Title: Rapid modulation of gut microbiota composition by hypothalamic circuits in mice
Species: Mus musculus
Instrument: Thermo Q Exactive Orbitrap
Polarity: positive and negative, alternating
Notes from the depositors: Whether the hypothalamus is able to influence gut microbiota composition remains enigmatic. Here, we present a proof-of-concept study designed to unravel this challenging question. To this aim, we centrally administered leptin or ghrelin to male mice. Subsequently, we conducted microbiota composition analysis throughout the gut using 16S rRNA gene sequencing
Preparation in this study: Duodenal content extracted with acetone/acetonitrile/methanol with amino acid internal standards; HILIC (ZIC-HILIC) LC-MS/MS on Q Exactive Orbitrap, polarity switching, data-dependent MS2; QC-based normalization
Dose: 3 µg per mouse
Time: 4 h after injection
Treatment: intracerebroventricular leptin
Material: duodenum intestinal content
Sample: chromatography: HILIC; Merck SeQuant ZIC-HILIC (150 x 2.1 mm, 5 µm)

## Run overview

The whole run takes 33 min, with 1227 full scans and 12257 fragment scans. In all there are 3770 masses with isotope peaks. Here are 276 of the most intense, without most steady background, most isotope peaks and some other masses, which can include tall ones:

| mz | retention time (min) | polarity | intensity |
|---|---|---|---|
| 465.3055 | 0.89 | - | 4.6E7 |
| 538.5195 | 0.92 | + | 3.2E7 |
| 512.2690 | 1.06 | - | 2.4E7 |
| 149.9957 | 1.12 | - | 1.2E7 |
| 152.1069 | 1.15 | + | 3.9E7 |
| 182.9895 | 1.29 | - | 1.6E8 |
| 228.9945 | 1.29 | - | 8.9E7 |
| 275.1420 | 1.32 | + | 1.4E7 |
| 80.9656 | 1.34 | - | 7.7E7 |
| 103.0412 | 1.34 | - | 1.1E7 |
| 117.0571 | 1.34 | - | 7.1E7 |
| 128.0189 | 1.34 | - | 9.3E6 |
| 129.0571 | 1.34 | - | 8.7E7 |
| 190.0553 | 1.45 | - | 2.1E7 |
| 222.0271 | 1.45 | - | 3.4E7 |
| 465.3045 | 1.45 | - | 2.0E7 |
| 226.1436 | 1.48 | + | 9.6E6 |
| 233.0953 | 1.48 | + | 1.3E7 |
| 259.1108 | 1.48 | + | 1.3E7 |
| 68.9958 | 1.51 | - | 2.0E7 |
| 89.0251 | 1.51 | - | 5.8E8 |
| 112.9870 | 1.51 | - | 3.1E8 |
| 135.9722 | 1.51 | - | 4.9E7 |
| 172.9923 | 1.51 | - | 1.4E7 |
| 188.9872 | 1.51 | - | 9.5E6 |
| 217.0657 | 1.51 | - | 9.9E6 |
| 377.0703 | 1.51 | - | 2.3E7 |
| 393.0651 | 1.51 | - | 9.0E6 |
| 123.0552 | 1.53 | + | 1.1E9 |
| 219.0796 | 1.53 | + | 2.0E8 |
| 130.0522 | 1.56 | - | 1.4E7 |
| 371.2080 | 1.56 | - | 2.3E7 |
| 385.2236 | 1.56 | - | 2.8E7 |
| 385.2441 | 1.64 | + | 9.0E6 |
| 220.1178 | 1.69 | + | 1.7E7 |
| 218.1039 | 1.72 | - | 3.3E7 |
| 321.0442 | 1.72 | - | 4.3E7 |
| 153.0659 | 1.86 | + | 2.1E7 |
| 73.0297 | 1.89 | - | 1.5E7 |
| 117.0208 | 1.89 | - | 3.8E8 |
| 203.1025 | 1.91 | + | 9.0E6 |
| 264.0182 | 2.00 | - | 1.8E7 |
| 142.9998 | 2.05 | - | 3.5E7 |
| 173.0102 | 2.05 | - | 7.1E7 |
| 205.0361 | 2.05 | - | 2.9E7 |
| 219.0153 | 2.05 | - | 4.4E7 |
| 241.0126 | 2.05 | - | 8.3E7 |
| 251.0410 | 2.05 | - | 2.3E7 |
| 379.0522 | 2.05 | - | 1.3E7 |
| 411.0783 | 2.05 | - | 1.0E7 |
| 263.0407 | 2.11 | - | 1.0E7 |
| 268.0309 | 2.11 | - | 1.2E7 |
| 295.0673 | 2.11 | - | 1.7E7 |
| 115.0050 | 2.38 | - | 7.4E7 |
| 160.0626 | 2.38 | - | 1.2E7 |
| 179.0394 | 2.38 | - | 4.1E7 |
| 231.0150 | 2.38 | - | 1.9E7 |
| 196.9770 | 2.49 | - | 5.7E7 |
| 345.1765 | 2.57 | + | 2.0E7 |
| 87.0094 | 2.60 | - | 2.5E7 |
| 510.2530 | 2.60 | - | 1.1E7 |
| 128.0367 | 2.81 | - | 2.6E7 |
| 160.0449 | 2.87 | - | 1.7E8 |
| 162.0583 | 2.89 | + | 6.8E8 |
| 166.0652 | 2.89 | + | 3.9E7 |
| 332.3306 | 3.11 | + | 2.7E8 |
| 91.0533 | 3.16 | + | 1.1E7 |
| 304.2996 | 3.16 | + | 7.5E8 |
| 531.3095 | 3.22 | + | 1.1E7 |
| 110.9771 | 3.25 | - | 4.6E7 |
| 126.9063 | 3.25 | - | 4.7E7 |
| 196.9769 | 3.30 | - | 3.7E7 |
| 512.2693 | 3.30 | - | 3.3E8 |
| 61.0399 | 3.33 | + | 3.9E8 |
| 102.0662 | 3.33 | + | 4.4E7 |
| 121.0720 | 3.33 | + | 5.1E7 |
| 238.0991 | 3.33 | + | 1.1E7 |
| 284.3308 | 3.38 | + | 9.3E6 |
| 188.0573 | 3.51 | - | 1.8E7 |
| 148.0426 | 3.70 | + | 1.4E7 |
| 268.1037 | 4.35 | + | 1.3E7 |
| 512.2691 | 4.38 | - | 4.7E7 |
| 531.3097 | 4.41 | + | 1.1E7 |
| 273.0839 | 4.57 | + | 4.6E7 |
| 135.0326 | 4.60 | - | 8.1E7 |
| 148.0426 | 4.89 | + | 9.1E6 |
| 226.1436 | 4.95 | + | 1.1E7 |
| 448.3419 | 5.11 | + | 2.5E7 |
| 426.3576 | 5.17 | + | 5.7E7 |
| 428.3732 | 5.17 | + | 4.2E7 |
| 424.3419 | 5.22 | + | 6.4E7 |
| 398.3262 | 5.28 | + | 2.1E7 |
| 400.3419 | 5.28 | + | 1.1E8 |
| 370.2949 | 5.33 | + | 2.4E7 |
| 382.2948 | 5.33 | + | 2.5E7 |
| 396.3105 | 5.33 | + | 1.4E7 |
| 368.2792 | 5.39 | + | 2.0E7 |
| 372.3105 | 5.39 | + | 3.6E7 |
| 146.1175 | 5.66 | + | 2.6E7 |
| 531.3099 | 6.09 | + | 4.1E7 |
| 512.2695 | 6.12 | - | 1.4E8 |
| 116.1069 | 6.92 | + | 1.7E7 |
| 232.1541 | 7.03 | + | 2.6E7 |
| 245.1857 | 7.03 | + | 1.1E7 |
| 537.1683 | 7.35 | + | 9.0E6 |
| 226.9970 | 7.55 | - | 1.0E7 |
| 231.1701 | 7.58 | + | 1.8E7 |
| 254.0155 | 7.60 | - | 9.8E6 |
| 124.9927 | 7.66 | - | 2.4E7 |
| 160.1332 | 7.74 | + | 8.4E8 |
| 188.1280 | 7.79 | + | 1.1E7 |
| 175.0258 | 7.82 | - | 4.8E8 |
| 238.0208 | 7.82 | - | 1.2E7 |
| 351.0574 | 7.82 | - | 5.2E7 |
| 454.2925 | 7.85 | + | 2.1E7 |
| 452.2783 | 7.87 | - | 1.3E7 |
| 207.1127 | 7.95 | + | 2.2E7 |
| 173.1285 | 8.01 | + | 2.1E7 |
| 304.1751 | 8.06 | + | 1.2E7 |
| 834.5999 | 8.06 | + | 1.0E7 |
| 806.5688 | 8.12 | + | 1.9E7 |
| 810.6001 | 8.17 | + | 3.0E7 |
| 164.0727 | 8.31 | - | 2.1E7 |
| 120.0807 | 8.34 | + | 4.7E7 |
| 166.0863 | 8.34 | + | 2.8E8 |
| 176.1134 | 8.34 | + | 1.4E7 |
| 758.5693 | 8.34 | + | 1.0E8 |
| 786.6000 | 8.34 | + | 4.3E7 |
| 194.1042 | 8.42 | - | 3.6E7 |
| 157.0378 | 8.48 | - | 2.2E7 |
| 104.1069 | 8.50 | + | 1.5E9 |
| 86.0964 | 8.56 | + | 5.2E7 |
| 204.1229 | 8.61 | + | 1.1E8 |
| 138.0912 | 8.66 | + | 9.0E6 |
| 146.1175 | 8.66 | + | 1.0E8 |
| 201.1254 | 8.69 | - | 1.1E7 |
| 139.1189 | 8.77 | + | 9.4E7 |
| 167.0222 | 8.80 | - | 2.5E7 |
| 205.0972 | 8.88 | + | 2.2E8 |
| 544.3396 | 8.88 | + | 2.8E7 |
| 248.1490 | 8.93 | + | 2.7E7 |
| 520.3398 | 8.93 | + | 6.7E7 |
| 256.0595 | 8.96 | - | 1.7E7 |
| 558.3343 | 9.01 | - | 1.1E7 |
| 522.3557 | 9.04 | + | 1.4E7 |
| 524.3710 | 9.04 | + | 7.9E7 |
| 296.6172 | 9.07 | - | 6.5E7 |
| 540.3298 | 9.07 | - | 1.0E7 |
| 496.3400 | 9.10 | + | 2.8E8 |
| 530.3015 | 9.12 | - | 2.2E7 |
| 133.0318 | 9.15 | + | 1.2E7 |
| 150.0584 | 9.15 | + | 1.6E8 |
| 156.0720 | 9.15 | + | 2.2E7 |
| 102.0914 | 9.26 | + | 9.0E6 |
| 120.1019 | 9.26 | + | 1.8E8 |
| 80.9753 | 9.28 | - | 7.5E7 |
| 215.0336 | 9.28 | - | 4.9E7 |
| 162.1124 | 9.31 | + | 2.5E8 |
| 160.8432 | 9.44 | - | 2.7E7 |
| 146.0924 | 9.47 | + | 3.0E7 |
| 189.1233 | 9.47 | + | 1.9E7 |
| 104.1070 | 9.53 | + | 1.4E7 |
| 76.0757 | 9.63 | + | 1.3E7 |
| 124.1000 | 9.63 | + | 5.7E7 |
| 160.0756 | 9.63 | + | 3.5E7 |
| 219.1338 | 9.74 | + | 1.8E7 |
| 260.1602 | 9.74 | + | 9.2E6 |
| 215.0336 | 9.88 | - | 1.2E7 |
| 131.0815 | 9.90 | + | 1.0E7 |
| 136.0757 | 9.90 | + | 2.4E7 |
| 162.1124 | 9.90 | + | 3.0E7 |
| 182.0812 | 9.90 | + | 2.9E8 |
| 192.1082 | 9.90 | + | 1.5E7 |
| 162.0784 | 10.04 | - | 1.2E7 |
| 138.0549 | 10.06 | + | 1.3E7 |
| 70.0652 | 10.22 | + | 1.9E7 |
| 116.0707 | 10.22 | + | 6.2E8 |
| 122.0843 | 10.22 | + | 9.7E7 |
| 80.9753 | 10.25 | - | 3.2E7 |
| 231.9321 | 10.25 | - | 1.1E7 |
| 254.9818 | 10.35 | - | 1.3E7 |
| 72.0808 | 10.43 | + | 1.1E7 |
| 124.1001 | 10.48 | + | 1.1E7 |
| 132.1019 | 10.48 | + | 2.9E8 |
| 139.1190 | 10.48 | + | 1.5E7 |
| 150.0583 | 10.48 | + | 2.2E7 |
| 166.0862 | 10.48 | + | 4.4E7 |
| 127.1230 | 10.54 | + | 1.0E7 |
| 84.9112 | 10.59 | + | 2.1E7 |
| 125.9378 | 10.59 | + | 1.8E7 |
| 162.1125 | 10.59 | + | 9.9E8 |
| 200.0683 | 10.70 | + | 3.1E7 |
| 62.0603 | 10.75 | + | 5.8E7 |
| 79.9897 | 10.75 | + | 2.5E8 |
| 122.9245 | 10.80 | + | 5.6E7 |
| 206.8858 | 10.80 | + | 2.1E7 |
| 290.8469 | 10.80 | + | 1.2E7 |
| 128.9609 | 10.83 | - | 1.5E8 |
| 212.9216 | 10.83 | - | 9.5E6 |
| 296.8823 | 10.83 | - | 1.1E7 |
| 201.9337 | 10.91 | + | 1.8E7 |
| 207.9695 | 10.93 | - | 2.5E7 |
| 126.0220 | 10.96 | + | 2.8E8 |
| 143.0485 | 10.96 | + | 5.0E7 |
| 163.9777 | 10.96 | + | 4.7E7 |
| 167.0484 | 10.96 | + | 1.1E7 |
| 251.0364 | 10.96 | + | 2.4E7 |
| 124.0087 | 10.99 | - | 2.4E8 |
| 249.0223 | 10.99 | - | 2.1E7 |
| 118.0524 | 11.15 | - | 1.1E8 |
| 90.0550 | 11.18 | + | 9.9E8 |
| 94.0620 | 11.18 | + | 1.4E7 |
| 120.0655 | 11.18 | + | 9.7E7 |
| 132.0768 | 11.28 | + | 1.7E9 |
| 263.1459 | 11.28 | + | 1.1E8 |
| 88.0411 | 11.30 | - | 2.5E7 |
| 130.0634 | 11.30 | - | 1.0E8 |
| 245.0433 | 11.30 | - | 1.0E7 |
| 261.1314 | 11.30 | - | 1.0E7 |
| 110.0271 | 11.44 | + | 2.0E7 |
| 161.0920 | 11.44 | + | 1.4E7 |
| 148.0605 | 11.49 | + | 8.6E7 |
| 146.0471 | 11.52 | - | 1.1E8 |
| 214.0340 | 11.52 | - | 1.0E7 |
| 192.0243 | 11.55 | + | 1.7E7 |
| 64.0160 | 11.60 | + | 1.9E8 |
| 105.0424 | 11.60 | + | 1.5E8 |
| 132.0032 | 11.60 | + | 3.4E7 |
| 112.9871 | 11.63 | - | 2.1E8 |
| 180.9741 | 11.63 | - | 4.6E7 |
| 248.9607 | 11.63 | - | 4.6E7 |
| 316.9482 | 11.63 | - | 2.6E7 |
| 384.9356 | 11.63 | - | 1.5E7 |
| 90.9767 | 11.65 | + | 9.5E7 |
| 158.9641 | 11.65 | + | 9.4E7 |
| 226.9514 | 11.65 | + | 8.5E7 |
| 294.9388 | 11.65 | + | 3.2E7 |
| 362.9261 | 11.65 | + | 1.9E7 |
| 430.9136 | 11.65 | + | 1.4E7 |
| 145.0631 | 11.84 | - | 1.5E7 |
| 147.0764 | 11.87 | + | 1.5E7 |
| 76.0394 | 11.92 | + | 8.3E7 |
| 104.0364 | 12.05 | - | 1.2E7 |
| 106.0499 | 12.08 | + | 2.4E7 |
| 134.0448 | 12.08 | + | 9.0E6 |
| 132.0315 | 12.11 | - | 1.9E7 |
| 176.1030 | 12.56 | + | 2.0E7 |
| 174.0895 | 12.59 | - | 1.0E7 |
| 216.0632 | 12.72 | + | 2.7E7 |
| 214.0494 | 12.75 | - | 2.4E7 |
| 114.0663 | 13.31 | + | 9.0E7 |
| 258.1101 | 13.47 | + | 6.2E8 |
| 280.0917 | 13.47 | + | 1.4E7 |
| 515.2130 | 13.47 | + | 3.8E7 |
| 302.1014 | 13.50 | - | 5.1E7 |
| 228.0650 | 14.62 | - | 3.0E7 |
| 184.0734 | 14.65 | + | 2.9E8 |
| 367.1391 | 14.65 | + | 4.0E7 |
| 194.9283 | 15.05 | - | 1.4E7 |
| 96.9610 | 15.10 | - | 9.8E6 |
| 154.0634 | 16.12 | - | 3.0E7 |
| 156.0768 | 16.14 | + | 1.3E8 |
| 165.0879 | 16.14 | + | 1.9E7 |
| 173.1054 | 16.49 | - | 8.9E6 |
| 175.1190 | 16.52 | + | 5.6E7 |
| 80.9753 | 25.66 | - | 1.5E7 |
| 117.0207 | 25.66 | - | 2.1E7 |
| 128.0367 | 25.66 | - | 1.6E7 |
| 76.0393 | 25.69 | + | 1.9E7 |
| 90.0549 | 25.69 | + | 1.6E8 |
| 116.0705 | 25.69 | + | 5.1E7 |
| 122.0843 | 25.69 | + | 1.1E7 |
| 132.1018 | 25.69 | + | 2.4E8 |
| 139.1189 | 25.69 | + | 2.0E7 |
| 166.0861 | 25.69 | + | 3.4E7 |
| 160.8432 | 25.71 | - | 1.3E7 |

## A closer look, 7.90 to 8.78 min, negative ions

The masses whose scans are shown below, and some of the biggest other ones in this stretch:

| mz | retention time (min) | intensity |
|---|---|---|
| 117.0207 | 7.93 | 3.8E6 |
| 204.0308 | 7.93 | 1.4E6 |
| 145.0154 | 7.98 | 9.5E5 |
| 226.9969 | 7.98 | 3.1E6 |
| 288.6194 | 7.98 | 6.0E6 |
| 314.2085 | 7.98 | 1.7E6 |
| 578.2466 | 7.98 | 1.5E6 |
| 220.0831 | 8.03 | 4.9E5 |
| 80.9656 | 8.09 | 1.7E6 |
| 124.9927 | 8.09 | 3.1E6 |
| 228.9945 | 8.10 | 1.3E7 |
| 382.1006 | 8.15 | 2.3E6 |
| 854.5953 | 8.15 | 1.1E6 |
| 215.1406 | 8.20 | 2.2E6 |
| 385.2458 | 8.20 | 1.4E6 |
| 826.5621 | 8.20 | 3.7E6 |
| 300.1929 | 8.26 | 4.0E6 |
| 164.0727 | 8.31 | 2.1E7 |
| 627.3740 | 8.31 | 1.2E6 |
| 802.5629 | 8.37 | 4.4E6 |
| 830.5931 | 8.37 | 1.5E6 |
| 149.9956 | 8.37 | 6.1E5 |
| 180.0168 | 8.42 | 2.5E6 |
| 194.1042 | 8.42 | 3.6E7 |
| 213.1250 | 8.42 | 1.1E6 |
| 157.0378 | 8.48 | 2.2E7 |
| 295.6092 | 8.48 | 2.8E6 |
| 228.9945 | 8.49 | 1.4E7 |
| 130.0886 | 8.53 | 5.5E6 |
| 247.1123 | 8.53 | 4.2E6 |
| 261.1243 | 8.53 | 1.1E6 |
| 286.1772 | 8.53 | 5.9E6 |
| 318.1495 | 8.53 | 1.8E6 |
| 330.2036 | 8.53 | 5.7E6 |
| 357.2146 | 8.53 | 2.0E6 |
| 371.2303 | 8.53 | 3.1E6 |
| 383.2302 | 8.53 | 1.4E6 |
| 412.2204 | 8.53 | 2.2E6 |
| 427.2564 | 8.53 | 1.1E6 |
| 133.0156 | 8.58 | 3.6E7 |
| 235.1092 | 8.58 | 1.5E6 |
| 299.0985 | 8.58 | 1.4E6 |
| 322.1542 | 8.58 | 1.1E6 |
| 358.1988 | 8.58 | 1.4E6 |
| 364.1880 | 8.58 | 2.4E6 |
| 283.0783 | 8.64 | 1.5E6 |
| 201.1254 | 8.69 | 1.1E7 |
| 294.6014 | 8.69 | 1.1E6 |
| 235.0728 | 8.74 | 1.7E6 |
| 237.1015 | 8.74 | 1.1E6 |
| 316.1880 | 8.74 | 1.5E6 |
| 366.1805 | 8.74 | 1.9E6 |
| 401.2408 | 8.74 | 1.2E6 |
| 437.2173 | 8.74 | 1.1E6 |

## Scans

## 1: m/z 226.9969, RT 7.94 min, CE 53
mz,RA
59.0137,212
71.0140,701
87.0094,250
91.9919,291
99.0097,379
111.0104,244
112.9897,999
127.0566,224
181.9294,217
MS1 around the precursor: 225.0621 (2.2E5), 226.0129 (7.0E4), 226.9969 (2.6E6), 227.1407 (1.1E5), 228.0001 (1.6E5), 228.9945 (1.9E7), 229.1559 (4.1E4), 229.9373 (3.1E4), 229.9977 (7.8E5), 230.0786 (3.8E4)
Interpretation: Probably not a sample metabolite as such: magnesium adduct ion, MgC8H8O4Cl-. (p = 0.55)

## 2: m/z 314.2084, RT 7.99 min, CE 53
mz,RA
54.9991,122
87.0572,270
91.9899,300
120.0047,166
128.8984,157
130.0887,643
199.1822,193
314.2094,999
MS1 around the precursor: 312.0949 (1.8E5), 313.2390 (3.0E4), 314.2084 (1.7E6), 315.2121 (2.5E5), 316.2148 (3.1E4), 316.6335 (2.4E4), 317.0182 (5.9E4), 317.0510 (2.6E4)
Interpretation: Best ion formula, uncertain: C15H28N3O4-. This scan alone may not settle the call. (p = 0.76).
Chance of each structure for C15H29N3O4 [M-H]-:
  Ala-Ile-Ile, CCC(C)C(NC(=O)C(NC(=O)C(C)N)C(C)CC)C(=O)O (24%)
  Ala-Leu-Ile, CCC(C)C(NC(=O)C(CC(C)C)NC(=O)C(C)N)C(=O)O (7%)
  Ala-Leu-Leu, CC(C)CC(NC(=O)C(CC(C)C)NC(=O)C(C)N)C(=O)O (6%)
  Ala-Ile-Leu, CCC(C)C(NC(=O)C(C)N)C(=O)NC(CC(C)C)C(=O)O (5%)
  other (58%)
Peak assignments:
  87.0572 C3H7N2O-
  199.1822 C11H23N2O-
  314.2094 precursor

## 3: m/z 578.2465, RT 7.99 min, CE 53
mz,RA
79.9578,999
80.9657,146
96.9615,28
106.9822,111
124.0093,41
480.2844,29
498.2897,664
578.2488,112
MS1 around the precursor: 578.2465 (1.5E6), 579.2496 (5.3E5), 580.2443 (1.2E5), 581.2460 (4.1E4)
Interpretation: [M-H]- of C26H45NO9S2; probably Taurochenodeoxycholic acid 3-sulfate, CC(CCC(=O)NCCS(=O)(=O)O)C1CCC2C3C(O)CC4CC(OS(=O)(=O)O)CCC4(C)C3CCC12C or a near isomer. (p = 0.75). Class: Steroids and steroid derivatives.
Chance of each structure for C26H45NO9S2 [M-H]-:
  Taurochenodeoxycholic acid 3-sulfate, CC(CCC(=O)NCCS(=O)(=O)O)C1CCC2C3C(O)CC4CC(OS(=O)(=O)O)CCC4(C)C3CCC12C (19%)
  Taurochenodeoxycholic acid 7-sulfate, CC(CCC(=O)NCCS(=O)(=O)O)C1CCC2C3C(OS(=O)(=O)O)CC4CC(O)CCC4(C)C3CCC12C (18%)
  taurodeoxycholic acid 3-sulfate, CC(CCC(=O)NCCS(=O)(=O)O)C1CCC2C3CCC4CC(OS(=O)(=O)O)CCC4(C)C3CC(O)C12C (11%)
  other (52%)
Peak assignments:
  80.9657 HO3S-
  498.2897 C26H44NO6S- loss of SO3
  578.2488 precursor

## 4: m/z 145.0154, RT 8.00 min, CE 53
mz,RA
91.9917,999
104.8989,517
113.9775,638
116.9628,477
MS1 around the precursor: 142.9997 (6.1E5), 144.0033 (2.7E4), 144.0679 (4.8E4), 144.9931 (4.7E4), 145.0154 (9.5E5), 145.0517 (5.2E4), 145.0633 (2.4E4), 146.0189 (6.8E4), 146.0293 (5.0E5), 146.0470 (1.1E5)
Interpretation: Likely inorganic or metal-containing ion. (p = 0.65)

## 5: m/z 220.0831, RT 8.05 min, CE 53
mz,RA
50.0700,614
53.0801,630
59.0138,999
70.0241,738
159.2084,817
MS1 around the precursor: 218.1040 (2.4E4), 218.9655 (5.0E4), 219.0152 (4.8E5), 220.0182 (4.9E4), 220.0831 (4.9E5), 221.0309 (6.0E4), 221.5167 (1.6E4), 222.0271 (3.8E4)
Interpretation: Best ion formula, uncertain: C8H14NO6-. Another ion of the same compound would help confirm this. Some main peaks are unassigned, so the spectrum may be mixed.

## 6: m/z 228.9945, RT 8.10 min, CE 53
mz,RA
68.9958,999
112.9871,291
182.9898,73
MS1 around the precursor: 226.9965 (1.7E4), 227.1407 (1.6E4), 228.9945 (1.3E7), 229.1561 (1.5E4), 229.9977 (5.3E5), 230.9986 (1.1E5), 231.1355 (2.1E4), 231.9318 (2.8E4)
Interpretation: Best ion formula, uncertain: C4H3F6O4-. (p = 0.84).
Peak assignments:
  68.9958 CF3-
  182.9898 C3HF6O2- loss of CH2O2

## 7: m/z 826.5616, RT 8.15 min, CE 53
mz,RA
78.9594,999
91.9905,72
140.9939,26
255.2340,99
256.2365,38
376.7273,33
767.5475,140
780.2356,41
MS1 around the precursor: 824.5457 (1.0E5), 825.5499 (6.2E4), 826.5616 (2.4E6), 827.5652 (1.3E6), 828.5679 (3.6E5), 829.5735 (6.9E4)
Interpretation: Best ion formula, uncertain: C45H81NO10P-. This scan alone may not settle the call. (p = 0.69).
Peak assignments:
  78.9594 O3P-
  255.2340 C16H31O2-
  767.5475 C43H78NO8P-•

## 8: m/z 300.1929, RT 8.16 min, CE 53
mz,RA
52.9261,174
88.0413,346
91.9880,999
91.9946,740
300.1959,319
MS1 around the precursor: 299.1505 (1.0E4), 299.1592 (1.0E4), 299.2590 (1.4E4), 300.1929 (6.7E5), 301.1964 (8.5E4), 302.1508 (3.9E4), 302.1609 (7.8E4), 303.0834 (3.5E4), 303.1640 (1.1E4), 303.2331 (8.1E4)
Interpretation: The ion is C14H26N3O4-. This scan alone may not settle the call. Some main peaks are unassigned, so the spectrum may be mixed.

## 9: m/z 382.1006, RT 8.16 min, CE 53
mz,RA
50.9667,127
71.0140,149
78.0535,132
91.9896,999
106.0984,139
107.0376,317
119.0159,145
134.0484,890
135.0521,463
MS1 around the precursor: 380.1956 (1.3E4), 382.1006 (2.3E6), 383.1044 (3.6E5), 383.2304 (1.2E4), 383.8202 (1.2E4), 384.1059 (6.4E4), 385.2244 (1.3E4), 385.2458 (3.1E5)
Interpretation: The ion is C14H16N5O8-. (p = 0.98). Class: Purine nucleosides. This scan alone may not settle the call.
Chance of each structure for C14H17N5O8 [M-H]-:
  S-N6-succinyladenosine, O=C(O)CC(Nc1ncnc2c1ncn2C1OC(CO)C(O)C1O)C(=O)O (34%)
  other (66%)
Peak assignments:
  71.0140 C3H3O2-
  107.0376 C6H5NO-•
  134.0484 C7H6N2O-•

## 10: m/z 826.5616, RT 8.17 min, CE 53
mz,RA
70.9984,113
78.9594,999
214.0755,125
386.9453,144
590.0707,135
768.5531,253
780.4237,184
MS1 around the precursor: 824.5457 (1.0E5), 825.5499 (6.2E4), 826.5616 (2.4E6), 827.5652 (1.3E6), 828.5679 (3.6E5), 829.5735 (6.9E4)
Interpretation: Best ion formula, uncertain: C45H81NO10P-. This scan alone may not settle the call. (p = 0.69).
Peak assignments:
  78.9594 O3P-

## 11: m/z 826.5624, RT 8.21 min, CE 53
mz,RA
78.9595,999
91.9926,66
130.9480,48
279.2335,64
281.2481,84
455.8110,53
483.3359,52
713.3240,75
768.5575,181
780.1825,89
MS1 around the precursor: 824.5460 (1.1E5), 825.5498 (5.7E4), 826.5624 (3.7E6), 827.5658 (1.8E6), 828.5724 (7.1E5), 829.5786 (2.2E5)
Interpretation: Best ion formula, uncertain: C45H81NO10P-. This scan alone may not settle the call. (p = 0.69).
Peak assignments:
  78.9595 O3P-
  279.2335 C18H31O2-
  281.2481 C18H33O2-
  768.5575 C43H79NO8P- loss of C2H2O2

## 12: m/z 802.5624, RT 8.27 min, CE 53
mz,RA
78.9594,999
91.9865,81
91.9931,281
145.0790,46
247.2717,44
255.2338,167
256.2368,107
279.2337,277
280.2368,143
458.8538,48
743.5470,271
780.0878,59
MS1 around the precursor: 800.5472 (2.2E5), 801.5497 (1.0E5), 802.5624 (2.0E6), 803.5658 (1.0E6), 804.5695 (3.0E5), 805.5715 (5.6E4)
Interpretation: Likely formula C42H80NO8P ([M+HCOO]-, ion C43H81NO10P-). (p = 0.83). Class: Glycerophospholipids. This scan alone may not settle the call.
Peak assignments:
  78.9594 O3P-
  255.2338 C16H31O2-
  279.2337 C18H31O2-
  743.5470 C41H78NO8P-•

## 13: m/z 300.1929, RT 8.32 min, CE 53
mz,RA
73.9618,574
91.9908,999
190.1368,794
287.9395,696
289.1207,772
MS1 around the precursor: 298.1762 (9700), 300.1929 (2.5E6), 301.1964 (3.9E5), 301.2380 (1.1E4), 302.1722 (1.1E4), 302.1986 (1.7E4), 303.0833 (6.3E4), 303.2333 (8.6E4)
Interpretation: The ion is C14H26N3O4-. This scan alone may not settle the call. Some main peaks are unassigned, so the spectrum may be mixed.

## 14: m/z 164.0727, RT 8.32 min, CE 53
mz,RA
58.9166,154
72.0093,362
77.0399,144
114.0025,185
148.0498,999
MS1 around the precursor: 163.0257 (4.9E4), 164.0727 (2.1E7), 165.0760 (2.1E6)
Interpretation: Fragments with one fitting formula: 77.0399 C6H5-, 72.0093 C2H2NO2-.

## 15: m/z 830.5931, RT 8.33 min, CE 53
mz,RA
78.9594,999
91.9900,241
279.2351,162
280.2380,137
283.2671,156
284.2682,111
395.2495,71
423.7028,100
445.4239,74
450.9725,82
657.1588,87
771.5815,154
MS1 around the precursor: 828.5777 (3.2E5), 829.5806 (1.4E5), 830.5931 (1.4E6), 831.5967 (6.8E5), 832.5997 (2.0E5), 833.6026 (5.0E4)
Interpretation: A weak lead: PC 36:2, C44H84NO8P, [M+HCOO]-. (p = 0.65).
Peak assignments:
  78.9594 O3P-
  771.5815 C43H82NO8P-•

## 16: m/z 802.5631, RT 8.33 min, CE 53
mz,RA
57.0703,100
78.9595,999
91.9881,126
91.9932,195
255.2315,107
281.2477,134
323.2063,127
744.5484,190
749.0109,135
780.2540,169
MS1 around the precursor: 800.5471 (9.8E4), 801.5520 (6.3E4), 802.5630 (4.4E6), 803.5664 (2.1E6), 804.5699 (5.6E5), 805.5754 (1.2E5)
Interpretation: Best ion formula, uncertain: C43H81NO10P-. This scan alone may not settle the call.

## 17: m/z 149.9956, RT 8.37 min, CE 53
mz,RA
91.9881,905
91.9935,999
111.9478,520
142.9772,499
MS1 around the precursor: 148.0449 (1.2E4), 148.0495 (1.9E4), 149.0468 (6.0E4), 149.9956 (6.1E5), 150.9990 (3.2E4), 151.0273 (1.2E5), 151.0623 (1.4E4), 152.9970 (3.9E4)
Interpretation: Likely inorganic or metal-containing ion. (p = 0.65)

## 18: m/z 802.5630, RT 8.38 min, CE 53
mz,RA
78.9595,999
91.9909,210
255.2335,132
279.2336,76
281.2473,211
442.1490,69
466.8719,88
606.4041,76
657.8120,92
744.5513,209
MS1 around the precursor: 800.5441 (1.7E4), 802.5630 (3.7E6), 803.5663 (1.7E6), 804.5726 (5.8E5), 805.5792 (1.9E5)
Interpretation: Likely formula C42H80NO8P ([M+HCOO]-, ion C43H81NO10P-). (p = 0.79). Class: Glycerophospholipids. This scan alone may not settle the call.
Peak assignments:
  78.9595 O3P-
  255.2335 C16H31O2-
  279.2336 C18H31O2-

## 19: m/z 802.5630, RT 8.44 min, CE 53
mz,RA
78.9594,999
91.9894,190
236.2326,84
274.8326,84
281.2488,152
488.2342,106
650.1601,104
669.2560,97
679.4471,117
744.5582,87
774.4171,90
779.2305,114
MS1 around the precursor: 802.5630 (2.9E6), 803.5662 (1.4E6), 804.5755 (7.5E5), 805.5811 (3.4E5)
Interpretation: Likely formula C42H80NO8P ([M+HCOO]-, ion C43H81NO10P-). This scan alone may not settle the call. (p = 0.81).
Peak assignments:
  78.9594 O3P-
  281.2488 C18H33O2-

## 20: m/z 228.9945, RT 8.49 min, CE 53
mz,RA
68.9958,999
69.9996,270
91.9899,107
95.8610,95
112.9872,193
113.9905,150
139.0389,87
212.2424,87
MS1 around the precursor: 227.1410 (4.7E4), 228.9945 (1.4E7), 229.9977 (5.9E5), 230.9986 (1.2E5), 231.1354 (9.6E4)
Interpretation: The ion is C4H3F6O4-. (p = 0.97). Class: Organooxygen compounds. This scan alone may not settle the call.
Peak assignments:
  68.9958 CF3-

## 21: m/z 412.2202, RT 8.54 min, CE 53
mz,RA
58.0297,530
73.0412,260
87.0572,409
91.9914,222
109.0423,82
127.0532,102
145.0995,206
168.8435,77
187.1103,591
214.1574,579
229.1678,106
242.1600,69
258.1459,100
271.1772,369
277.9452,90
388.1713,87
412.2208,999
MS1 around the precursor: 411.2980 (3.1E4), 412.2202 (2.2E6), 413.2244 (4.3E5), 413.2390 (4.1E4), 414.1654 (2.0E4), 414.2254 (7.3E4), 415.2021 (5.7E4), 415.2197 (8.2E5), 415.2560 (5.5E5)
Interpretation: Fragments with one fitting formula: 73.0412 C2H5N2O-, 58.0297 C2H4NO-.

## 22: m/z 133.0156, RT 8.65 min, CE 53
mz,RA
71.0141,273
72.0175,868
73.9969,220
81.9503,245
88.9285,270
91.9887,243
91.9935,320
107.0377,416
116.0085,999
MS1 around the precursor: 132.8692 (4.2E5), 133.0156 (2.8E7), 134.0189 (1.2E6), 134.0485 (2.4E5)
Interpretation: Best ion formula, uncertain: C5HN4O-. This scan alone may not settle the call. Some main peaks are unassigned, so the spectrum may be mixed.

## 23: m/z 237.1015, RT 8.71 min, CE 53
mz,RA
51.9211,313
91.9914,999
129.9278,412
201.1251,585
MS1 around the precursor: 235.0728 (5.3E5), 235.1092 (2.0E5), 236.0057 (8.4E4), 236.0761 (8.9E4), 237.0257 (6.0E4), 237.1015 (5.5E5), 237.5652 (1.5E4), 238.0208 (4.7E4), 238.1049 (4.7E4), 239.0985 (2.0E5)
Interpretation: [M+Cl]- of C9H18N2O3; probably Ala-Leu, CC(C)CC(NC(=O)C(C)N)C(=O)O or a near isomer. (p = 0.71). Class: Carboxylic acids and derivatives. Another ion of the same compound would help confirm this.
Peak assignments:
  91.9914 C2H3ClNO-
  201.1251 C9H17N2O3- loss of HCl

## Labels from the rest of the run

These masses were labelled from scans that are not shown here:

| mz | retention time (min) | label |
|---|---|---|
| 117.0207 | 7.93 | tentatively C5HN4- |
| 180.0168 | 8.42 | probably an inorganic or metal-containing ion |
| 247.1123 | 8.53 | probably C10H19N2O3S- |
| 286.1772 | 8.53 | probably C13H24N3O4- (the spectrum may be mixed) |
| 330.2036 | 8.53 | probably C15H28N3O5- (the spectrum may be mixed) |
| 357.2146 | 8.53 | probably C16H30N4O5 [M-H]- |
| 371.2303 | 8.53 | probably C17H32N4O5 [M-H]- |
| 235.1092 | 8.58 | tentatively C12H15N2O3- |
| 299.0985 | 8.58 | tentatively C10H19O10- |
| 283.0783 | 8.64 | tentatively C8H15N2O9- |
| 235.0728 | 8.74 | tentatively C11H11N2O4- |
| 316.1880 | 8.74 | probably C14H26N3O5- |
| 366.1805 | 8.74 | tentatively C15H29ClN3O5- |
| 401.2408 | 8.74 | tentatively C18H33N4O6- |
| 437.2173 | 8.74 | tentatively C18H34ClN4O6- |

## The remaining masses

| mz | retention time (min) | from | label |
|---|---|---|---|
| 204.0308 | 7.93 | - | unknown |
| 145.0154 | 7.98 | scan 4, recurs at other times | probably an inorganic or metal-containing ion (perhaps background, or a peak's tail) |
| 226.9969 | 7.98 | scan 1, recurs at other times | probably a magnesium adduct ion (perhaps background, or a peak's tail) |
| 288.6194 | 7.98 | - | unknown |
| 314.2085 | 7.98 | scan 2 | tentatively C15H28N3O4- |
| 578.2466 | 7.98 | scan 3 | likely Taurochenodeoxycholic acid 3-sulfate or an isomer, C26H45NO9S2 [M-H]- |
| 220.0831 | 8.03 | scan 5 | tentatively C8H14NO6- (the spectrum may be mixed) |
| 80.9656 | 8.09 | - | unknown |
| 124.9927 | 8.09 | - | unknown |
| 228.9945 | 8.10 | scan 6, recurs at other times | tentatively C4H3F6O4- (perhaps background, or a peak's tail) |
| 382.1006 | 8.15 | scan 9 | probably C14H16N5O8- |
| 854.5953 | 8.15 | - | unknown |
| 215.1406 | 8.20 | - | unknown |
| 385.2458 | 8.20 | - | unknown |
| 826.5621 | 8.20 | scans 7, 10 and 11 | tentatively C45H81NO10P- |
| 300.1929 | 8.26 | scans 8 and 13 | probably C14H26N3O4- (the spectrum may be mixed) |
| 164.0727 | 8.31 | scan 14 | unknown |
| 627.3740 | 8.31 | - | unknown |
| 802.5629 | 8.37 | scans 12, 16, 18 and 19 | probably C42H80NO8P [M+HCOO]- |
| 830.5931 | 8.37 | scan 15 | tentatively PC 36:2, C44H84NO8P [M+HCOO]- |
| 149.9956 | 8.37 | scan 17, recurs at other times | probably an inorganic or metal-containing ion (perhaps background, or a peak's tail) |
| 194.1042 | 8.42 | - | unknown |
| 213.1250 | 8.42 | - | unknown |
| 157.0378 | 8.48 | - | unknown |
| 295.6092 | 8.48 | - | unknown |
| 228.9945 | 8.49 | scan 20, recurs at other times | probably C4H3F6O4- (perhaps background, or a peak's tail) |
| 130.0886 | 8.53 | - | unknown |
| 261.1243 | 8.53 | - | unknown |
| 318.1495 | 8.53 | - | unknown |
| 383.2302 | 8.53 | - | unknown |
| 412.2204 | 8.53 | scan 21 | unknown |
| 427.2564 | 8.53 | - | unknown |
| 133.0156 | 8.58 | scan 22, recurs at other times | tentatively C5HN4O- (the spectrum may be mixed) (perhaps background, or a peak's tail) |
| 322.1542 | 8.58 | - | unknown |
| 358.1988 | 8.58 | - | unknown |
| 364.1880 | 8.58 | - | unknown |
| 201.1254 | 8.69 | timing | probably [M-H]- of the molecule that gives 237.1015 (likely Ala-Leu or an isomer) |
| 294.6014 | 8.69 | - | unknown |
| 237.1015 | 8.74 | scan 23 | likely Ala-Leu or an isomer, C9H18N2O3 [M+Cl]- |

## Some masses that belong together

- At 8.74 min, 2 masses probably come from one molecule, likely Ala-Leu or an isomer (C9H18N2O3): 237.1015 [M+Cl]- and 201.1254 [M-H]-.